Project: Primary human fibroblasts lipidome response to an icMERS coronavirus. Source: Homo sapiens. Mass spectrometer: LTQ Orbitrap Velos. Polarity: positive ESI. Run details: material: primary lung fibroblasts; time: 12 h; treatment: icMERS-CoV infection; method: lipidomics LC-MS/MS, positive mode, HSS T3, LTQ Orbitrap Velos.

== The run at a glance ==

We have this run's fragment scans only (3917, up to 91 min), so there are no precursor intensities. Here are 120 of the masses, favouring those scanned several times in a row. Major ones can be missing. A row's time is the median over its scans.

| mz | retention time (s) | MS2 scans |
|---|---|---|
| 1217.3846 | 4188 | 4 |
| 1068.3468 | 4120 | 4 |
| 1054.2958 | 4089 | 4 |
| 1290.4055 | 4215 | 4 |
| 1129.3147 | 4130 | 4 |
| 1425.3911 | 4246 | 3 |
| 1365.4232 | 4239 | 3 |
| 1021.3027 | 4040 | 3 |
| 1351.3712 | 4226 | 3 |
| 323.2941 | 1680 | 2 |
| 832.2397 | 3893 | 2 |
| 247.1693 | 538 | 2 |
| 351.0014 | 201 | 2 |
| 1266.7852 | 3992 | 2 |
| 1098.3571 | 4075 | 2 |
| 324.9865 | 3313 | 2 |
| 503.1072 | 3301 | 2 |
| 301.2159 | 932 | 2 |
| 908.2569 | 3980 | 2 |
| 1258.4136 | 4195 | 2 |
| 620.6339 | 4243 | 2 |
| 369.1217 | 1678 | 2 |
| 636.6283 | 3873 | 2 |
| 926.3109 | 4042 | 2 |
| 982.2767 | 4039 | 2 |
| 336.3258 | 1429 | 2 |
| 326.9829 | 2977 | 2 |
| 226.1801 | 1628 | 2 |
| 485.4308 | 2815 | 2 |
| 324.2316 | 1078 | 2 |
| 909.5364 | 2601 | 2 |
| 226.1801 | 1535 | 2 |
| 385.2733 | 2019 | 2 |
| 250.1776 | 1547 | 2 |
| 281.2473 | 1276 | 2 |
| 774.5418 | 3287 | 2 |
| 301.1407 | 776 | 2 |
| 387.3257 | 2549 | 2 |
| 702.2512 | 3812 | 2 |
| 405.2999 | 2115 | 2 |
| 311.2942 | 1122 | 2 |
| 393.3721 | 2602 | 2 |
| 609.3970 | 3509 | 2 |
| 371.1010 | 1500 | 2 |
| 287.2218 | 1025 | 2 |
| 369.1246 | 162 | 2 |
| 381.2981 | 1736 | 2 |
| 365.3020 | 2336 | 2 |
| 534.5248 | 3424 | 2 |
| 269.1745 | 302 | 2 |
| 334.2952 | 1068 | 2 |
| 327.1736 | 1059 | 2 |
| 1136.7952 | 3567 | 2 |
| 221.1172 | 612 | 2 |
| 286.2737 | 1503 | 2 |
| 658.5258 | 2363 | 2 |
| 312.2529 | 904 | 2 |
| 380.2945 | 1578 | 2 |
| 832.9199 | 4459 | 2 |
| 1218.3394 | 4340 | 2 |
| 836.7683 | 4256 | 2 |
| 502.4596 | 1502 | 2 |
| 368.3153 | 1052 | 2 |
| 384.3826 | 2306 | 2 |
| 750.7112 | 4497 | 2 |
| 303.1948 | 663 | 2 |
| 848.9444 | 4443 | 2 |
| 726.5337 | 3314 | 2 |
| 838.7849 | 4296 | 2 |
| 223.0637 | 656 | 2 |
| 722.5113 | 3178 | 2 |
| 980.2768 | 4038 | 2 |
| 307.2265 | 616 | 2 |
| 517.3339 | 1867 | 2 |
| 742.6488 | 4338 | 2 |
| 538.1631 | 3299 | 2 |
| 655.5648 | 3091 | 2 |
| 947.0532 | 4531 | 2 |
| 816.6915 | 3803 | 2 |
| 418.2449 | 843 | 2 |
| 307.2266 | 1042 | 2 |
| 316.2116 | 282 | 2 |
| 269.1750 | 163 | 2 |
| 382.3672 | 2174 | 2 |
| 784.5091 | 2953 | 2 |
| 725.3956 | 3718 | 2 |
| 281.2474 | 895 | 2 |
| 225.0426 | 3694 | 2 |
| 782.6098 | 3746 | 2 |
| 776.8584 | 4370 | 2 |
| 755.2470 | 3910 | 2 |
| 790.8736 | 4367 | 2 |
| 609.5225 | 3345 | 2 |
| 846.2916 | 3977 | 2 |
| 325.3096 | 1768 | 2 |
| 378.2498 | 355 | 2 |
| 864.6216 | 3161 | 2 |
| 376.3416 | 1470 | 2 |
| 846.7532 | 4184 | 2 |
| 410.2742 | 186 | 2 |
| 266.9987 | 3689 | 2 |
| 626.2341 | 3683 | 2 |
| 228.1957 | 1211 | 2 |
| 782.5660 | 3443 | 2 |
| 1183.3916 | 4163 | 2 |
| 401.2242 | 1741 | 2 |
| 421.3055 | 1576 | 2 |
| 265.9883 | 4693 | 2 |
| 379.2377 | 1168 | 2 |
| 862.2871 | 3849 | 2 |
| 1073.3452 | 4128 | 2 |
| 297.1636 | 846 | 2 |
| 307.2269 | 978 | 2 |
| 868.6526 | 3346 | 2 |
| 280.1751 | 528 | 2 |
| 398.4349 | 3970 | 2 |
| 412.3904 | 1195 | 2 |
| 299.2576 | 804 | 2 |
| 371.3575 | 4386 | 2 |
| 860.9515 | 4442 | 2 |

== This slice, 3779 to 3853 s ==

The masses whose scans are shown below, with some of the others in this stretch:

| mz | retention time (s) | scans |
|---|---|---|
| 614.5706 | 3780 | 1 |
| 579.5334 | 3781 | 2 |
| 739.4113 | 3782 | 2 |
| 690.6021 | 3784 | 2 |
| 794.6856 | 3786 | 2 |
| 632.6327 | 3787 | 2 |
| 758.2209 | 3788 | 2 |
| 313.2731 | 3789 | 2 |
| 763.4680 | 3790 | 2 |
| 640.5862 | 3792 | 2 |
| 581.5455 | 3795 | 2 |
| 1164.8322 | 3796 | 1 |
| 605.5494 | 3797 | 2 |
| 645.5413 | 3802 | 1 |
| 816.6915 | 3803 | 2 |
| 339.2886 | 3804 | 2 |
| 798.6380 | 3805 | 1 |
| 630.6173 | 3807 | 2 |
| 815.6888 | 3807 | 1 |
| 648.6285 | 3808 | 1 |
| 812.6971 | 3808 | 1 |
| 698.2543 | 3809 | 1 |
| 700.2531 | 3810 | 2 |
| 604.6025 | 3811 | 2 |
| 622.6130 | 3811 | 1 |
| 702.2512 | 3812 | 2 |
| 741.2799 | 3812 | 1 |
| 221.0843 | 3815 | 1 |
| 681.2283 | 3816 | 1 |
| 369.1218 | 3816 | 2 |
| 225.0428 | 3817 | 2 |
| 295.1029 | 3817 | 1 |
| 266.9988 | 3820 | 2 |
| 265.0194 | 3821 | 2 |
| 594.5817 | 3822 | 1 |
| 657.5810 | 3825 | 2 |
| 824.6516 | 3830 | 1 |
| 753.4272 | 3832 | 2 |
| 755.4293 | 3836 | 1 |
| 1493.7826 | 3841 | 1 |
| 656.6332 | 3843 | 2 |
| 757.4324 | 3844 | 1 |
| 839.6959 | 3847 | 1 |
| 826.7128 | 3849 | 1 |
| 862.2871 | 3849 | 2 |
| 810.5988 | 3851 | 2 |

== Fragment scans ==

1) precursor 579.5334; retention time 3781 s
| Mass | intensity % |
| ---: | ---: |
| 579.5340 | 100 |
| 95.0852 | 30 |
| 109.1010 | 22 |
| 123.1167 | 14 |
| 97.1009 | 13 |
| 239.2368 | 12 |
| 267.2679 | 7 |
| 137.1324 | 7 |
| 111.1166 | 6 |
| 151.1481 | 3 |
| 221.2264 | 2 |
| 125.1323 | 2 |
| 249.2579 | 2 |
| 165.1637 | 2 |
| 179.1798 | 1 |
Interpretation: Ion formula C37H71O4+; adduct and structure open. Likely class: Glycerolipids.
Assigned peaks:
  95.0852 C7H11+
  97.1009 C7H13+
  109.1010 C8H13+
  111.1166 C8H15+
  123.1167 C9H15+
  125.1323 C9H17+
  137.1324 C10H17+
  151.1481 C11H19+
  165.1637 C12H21+
  221.2264 C16H29+
  239.2368 C16H31O+
  249.2579 C18H33+
  267.2679 C18H35O+
  579.5340 precursor

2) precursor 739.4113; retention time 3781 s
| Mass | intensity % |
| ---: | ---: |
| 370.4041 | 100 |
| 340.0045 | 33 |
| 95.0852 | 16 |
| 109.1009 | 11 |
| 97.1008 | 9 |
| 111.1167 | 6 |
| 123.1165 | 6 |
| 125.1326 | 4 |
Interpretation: Fragments with one fitting formula: 123.1165 C9H15+, 111.1167 C8H15+, 109.1009 C8H13+, 97.1008 C7H13+, 95.0852 C7H11+. Ranked ion formulas (unconfirmed): C36H59N4O12+, score 0.08. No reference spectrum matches.

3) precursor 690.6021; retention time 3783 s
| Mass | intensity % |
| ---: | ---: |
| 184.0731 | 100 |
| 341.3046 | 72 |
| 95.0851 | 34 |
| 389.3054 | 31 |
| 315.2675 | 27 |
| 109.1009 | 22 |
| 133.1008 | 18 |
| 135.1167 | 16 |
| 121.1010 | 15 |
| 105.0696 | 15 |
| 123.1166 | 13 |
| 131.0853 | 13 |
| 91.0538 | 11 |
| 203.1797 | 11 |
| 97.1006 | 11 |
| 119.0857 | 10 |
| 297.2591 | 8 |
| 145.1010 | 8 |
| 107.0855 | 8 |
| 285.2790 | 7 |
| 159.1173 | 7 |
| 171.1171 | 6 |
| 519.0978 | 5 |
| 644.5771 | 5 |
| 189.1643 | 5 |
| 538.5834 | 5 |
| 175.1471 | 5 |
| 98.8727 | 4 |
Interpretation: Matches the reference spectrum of DG 18:0_22:4: C43H76O5, ion [M+NH4]+. Double-bond positions are not determined. (diacylglycerol).
Assigned peaks:
  91.0538 C7H7+
  95.0851 C7H11+
  97.1006 C7H13+
  105.0696 C8H9+
  107.0855 C8H11+
  109.1009 C8H13+
  119.0857 C9H11+
  121.1010 C9H13+
  123.1166 C9H15+
  131.0853 C10H11+
  133.1008 C10H13+
  135.1167 C10H15+
  145.1010 C11H13+
  159.1173 C12H15+
  171.1171 C13H15+
  175.1471 C13H19+
  189.1643 C14H21+
  203.1797 C15H23+
  285.2790 C18H37O2+
  315.2675 C22H35O+
  341.3046 C21H41O3+
  389.3054 C25H41O3+

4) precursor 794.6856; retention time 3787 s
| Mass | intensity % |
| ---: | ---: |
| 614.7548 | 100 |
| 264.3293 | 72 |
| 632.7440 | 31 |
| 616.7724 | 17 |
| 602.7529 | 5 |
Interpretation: Ion formula C48H92NO7+; adduct and structure open. A better scan would help confirm this. Some main peaks are unassigned, so the spectrum may be mixed.

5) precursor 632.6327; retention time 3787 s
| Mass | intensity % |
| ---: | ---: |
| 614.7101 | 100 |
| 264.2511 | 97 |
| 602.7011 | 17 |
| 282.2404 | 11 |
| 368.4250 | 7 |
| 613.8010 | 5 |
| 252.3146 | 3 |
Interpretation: Likely inorganic or metal-containing ion.

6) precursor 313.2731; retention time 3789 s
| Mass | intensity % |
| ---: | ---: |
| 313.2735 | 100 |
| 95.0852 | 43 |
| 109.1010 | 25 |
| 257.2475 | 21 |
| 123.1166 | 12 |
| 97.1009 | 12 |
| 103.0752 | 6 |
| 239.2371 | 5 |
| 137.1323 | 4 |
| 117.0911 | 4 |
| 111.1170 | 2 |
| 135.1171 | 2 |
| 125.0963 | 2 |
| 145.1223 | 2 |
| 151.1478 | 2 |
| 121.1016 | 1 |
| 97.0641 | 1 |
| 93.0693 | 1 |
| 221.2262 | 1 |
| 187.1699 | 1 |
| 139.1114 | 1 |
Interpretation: Ion formula C19H37O3+; adduct and structure open. Likely class: Glycerolipids.
Assigned peaks:
  95.0852 C7H11+
  97.1009 C7H13+
  103.0752 C5H11O2+
  109.1010 C8H13+
  111.1170 C8H15+
  117.0911 C6H13O2+
  123.1166 C9H15+
  135.1171 C10H15+
  137.1323 C10H17+
  239.2371 C16H31O+ (C3H6O2 lost)
  257.2475 C16H33O2+ (C3H4O lost)
  313.2735 precursor

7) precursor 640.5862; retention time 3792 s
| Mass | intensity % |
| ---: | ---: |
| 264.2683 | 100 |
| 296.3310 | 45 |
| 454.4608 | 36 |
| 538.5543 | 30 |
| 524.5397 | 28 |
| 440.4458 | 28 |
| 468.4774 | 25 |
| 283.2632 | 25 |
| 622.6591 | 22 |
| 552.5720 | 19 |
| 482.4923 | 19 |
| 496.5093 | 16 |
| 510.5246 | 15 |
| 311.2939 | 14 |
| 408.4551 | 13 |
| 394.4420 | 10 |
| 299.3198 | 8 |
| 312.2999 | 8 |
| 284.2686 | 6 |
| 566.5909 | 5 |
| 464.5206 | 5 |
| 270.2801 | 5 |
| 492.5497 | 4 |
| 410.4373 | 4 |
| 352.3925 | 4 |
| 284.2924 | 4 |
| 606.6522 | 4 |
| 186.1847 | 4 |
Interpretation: Ion formula C39H78NO5+; adduct and structure open.
Assigned peaks:
  264.2683 C18H34N+
  283.2632 C18H35O2+
  296.3310 C20H42N+
  311.2939 C20H39O2+
  352.3925 C24H50N+
  408.4551 C28H58N+
  440.4458 C28H58NO2+
  454.4608 C29H60NO2+
  468.4774 C30H62NO2+
  482.4923 C31H64NO2+
  492.5497 C34H70N+
  496.5093 C32H66NO2+
  510.5246 C33H68NO2+
  524.5397 C34H70NO2+
  538.5543 C35H72NO2+
  552.5720 C36H74NO2+ (C3H4O3 lost)

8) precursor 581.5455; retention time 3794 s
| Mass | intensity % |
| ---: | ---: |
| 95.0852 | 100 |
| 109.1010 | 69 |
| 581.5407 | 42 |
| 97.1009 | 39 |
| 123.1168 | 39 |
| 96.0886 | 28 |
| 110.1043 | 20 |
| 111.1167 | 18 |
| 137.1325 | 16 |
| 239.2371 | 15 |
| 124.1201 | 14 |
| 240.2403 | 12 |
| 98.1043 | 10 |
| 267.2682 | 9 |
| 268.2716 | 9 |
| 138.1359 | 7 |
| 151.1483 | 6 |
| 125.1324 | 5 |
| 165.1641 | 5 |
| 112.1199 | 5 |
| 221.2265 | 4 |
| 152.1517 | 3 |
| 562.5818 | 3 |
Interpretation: Fragments with one fitting formula: 151.1483 C11H19+, 137.1325 C10H17+, 125.1324 C9H17+, 123.1168 C9H15+, 111.1167 C8H15+, 109.1010 C8H13+, 97.1009 C7H13+, 95.0852 C7H11+. No confident formula. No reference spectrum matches.

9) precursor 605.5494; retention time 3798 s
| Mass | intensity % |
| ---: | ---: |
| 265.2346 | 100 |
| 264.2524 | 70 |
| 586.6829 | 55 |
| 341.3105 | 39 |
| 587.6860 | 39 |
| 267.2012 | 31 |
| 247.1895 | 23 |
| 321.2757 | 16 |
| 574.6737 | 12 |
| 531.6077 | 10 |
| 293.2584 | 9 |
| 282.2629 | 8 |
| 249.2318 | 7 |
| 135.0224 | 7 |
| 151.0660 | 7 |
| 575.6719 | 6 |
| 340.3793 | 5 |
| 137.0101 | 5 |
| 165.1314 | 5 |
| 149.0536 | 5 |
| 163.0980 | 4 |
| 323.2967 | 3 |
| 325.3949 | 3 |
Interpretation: Ion formula probably C39H73O4+. Some main peaks are unassigned, so the spectrum may be mixed.

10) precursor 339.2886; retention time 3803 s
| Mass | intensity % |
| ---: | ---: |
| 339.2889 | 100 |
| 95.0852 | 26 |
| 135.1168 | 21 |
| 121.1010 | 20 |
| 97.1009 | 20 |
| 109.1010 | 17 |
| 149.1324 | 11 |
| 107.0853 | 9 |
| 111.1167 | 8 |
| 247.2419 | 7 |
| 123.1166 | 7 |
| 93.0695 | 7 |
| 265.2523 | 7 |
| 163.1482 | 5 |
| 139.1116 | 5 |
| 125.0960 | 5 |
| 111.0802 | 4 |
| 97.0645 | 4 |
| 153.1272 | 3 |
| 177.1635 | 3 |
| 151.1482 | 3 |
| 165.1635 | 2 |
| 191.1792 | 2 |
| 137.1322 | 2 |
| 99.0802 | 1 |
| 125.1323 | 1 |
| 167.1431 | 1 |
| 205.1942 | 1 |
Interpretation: C21H39O3+; most likely C21H40O4 as [M+H-H2O]+. No structure assigned.
Assigned peaks:
  93.0695 C7H9+
  95.0852 C7H11+
  97.0645 C6H9O+
  97.1009 C7H13+
  99.0802 C6H11O+
  107.0853 C8H11+
  109.1010 C8H13+
  111.0802 C7H11O+
  111.1167 C8H15+
  121.1010 C9H13+
  123.1166 C9H15+
  125.0960 C8H13O+
  125.1323 C9H17+
  135.1168 C10H15+
  137.1322 C10H17+
  139.1116 C9H15O+
  149.1324 C11H17+
  151.1482 C11H19+
  153.1272 C10H17O+
  163.1482 C12H19+
  165.1635 C12H21+
  167.1431 C11H19O+
  177.1635 C13H21+
  191.1792 C14H23+
  205.1942 C15H25+
  247.2419 C18H31+ (C3H8O3 lost)
  265.2523 C18H33O+ (C3H6O2 lost)
  339.2889 precursor

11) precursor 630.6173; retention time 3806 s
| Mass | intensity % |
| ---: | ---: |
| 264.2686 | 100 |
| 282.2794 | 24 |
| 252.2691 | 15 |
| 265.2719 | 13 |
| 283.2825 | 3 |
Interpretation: The fragments point to ceramide: Cer 18:1;O2/24:1, C42H81NO3, [M+H-H2O]+.
Assigned peaks:
  252.2691 C17H34N+
  264.2686 C18H34N+
  282.2794 C18H36NO+

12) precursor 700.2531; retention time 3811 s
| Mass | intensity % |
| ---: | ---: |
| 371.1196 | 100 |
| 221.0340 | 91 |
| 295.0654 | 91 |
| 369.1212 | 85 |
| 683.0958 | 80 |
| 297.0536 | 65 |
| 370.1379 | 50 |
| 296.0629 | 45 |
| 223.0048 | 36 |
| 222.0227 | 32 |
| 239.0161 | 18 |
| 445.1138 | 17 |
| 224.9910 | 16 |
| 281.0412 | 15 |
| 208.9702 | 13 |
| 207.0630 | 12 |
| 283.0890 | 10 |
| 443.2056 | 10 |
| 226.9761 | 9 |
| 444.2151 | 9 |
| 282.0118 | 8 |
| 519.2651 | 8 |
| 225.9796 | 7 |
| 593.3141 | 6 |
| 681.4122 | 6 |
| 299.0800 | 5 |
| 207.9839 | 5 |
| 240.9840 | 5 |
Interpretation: Likely siloxane background ion. A better scan would help confirm this.

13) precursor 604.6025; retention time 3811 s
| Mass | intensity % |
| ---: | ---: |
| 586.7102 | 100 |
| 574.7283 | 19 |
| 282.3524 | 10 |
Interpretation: Ion formula C40H78NO2+; adduct and structure open. A better scan would help confirm this. Some main peaks are unassigned, so the spectrum may be mixed.

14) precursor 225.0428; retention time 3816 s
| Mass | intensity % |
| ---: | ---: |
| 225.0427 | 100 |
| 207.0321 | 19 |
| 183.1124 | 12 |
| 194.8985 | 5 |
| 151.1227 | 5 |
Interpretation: Likely siloxane background ion.

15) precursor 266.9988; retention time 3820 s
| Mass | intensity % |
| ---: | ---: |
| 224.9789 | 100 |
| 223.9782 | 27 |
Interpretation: Likely inorganic or metal-containing ion.

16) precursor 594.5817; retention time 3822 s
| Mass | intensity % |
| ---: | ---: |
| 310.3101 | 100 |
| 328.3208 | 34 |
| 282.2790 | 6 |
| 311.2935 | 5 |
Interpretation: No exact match. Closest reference: Cer 36:0;O2 ([M+H]+ 568.5663), shifted by +26.0157 (+C2H2). So [M+H]+ of C38H75NO3. The formula is firmer than the structure.
Assigned peaks:
  282.2790 C18H36NO+
  310.3101 C20H40NO+
  328.3208 C20H42NO2+

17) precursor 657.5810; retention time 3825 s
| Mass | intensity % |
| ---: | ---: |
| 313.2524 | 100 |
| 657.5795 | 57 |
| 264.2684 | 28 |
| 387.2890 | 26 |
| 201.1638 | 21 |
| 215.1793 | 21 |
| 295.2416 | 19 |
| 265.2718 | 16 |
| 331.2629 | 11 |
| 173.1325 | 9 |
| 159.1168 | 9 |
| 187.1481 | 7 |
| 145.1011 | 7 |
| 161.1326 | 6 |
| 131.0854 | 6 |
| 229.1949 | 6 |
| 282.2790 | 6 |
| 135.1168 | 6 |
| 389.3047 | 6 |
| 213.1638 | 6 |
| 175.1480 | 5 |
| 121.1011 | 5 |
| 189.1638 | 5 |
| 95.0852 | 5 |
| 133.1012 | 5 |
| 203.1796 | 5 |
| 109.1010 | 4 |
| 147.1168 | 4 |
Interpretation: Ion formula C43H77O4+; adduct and structure open. Likely class: Glycerolipids.
Assigned peaks:
  95.0852 C7H11+
  109.1010 C8H13+
  121.1011 C9H13+
  131.0854 C10H11+
  133.1012 C10H13+
  135.1168 C10H15+
  145.1011 C11H13+
  147.1168 C11H15+
  159.1168 C12H15+
  161.1326 C12H17+
  173.1325 C13H17+
  175.1480 C13H19+
  187.1481 C14H19+
  189.1638 C14H21+
  201.1638 C15H21+
  203.1796 C15H23+
  213.1638 C16H21+
  215.1793 C16H23+
  229.1949 C17H25+
  295.2416 C22H31+
  313.2524 C22H33O+
  331.2629 C22H35O2+
  387.2890 C25H39O3+
  389.3047 C25H41O3+
  657.5795 precursor

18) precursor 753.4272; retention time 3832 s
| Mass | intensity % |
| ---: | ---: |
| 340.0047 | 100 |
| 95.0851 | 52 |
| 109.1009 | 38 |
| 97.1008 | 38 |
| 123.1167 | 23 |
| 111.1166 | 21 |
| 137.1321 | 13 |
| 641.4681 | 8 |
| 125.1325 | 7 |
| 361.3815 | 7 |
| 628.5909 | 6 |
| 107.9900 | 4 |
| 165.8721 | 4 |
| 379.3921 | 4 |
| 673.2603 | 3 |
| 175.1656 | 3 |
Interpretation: Fragments with one fitting formula: 137.1321 C10H17+, 125.1325 C9H17+, 123.1167 C9H15+, 111.1166 C8H15+, 109.1009 C8H13+, 97.1008 C7H13+, 95.0851 C7H11+. No confident formula. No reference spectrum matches.

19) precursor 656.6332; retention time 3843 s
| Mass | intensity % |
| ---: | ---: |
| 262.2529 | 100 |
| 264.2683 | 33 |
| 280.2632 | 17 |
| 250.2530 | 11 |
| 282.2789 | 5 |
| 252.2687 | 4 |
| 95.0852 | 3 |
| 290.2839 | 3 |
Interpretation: Lipid: Cer 44:3;O2 (C44H83NO3, [M+H-H2O]+). Only the total of carbons and double bonds is known.
Assigned peaks:
  250.2530 C17H32N+
  262.2529 C18H32N+
  264.2683 C18H34N+
  280.2632 C18H34NO+
  282.2789 C18H36NO+

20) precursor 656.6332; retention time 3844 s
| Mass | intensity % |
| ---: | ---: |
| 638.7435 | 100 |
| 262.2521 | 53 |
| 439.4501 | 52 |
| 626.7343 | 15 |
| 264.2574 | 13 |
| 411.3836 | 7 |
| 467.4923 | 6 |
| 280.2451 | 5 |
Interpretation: Ion formula C44H82NO2+; adduct and structure open. A better scan would help confirm this. Some main peaks are unassigned, so the spectrum may be mixed.

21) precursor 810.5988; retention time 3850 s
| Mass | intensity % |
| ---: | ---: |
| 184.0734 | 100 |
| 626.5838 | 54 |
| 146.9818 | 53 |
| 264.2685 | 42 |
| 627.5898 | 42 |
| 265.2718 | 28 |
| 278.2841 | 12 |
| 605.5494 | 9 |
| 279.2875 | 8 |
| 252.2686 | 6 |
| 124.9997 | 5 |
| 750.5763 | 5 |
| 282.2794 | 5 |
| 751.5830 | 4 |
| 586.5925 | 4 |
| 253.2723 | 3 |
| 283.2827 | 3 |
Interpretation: C46H85NO8P+; most likely C46H84NO8P as [M+H]+. No structure assigned. Likely class: Glycerophospholipids.
Assigned peaks:
  124.9997 C2H6O4P+
  184.0734 C5H15NO4P+
  252.2686 C17H34N+
  264.2685 C18H34N+
  278.2841 C19H36N+
  282.2794 C18H36NO+
  605.5494 C39H73O4+
  627.5898 C39H79O5+
  750.5763 C44H81NO6P+ (C2H4O2 lost)

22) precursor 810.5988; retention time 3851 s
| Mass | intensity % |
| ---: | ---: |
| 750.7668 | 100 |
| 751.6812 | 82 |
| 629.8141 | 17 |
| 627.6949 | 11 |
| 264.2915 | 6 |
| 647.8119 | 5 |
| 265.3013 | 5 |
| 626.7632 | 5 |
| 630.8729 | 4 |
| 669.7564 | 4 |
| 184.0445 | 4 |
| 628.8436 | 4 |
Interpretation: Ion formula probably C46H85NO8P+. Some main peaks are unassigned, so the spectrum may be mixed.

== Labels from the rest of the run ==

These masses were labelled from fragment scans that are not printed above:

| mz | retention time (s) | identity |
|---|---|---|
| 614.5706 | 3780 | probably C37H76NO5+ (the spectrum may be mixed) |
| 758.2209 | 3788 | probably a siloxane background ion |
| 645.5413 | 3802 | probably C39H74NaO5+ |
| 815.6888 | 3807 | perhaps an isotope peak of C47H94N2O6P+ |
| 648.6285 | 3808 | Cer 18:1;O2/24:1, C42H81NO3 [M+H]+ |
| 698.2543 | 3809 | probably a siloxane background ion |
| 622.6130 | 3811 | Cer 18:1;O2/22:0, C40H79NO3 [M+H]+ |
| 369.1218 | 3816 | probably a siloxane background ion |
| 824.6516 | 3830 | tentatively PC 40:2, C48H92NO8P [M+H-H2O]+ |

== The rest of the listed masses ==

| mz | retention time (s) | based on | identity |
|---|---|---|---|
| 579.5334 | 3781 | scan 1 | C37H71O4+ |
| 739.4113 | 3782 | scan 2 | unassigned |
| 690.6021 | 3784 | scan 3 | putatively DG 18:0_22:4, C43H76O5 [M+NH4]+ |
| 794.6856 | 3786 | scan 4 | probably C48H92NO7+ (the spectrum may be mixed) |
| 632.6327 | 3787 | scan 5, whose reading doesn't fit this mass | unassigned |
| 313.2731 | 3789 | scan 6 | C19H37O3+ |
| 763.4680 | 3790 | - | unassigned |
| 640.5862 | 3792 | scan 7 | C39H78NO5+ |
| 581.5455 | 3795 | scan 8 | unassigned |
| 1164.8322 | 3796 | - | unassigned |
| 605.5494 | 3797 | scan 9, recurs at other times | tentatively C39H73O4+ (the spectrum may be mixed) (perhaps background, or a peak's tail) |
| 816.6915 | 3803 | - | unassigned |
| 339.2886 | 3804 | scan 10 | probably C21H40O4 [M+H-H2O]+ |
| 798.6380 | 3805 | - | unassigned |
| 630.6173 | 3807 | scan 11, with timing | probably [M+H-H2O]+ of the molecule that gives 648.6285 (Cer 18:1;O2/24:1) |
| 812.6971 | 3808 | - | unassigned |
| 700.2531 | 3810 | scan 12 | probably a siloxane background ion |
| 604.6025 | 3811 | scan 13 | probably C40H78NO2+ (the spectrum may be mixed) |
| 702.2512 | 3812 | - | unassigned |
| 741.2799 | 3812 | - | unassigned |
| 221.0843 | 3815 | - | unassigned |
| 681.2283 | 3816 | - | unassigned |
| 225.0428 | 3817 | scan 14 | probably a siloxane background ion |
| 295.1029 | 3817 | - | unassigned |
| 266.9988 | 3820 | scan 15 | probably an inorganic or metal-containing ion |
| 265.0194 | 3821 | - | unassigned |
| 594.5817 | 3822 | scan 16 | probably C38H75NO3 [M+H]+ |
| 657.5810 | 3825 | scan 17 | C43H77O4+ |
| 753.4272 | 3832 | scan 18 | unassigned |
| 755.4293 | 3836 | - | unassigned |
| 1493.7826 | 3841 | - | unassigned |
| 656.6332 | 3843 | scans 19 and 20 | Cer 44:3;O2, C44H83NO3 [M+H-H2O]+ |
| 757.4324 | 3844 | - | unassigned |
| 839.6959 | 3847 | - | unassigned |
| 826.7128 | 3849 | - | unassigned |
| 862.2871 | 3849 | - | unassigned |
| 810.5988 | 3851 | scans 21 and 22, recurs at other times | probably C46H84NO8P [M+H]+ (perhaps background, or a peak's tail) |

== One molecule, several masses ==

- At 3808 s, 2 masses probably come from one molecule, Cer 18:1;O2/24:1 (C42H81NO3): 648.6285 [M+H]+ and 630.6173 [M+H-H2O]+.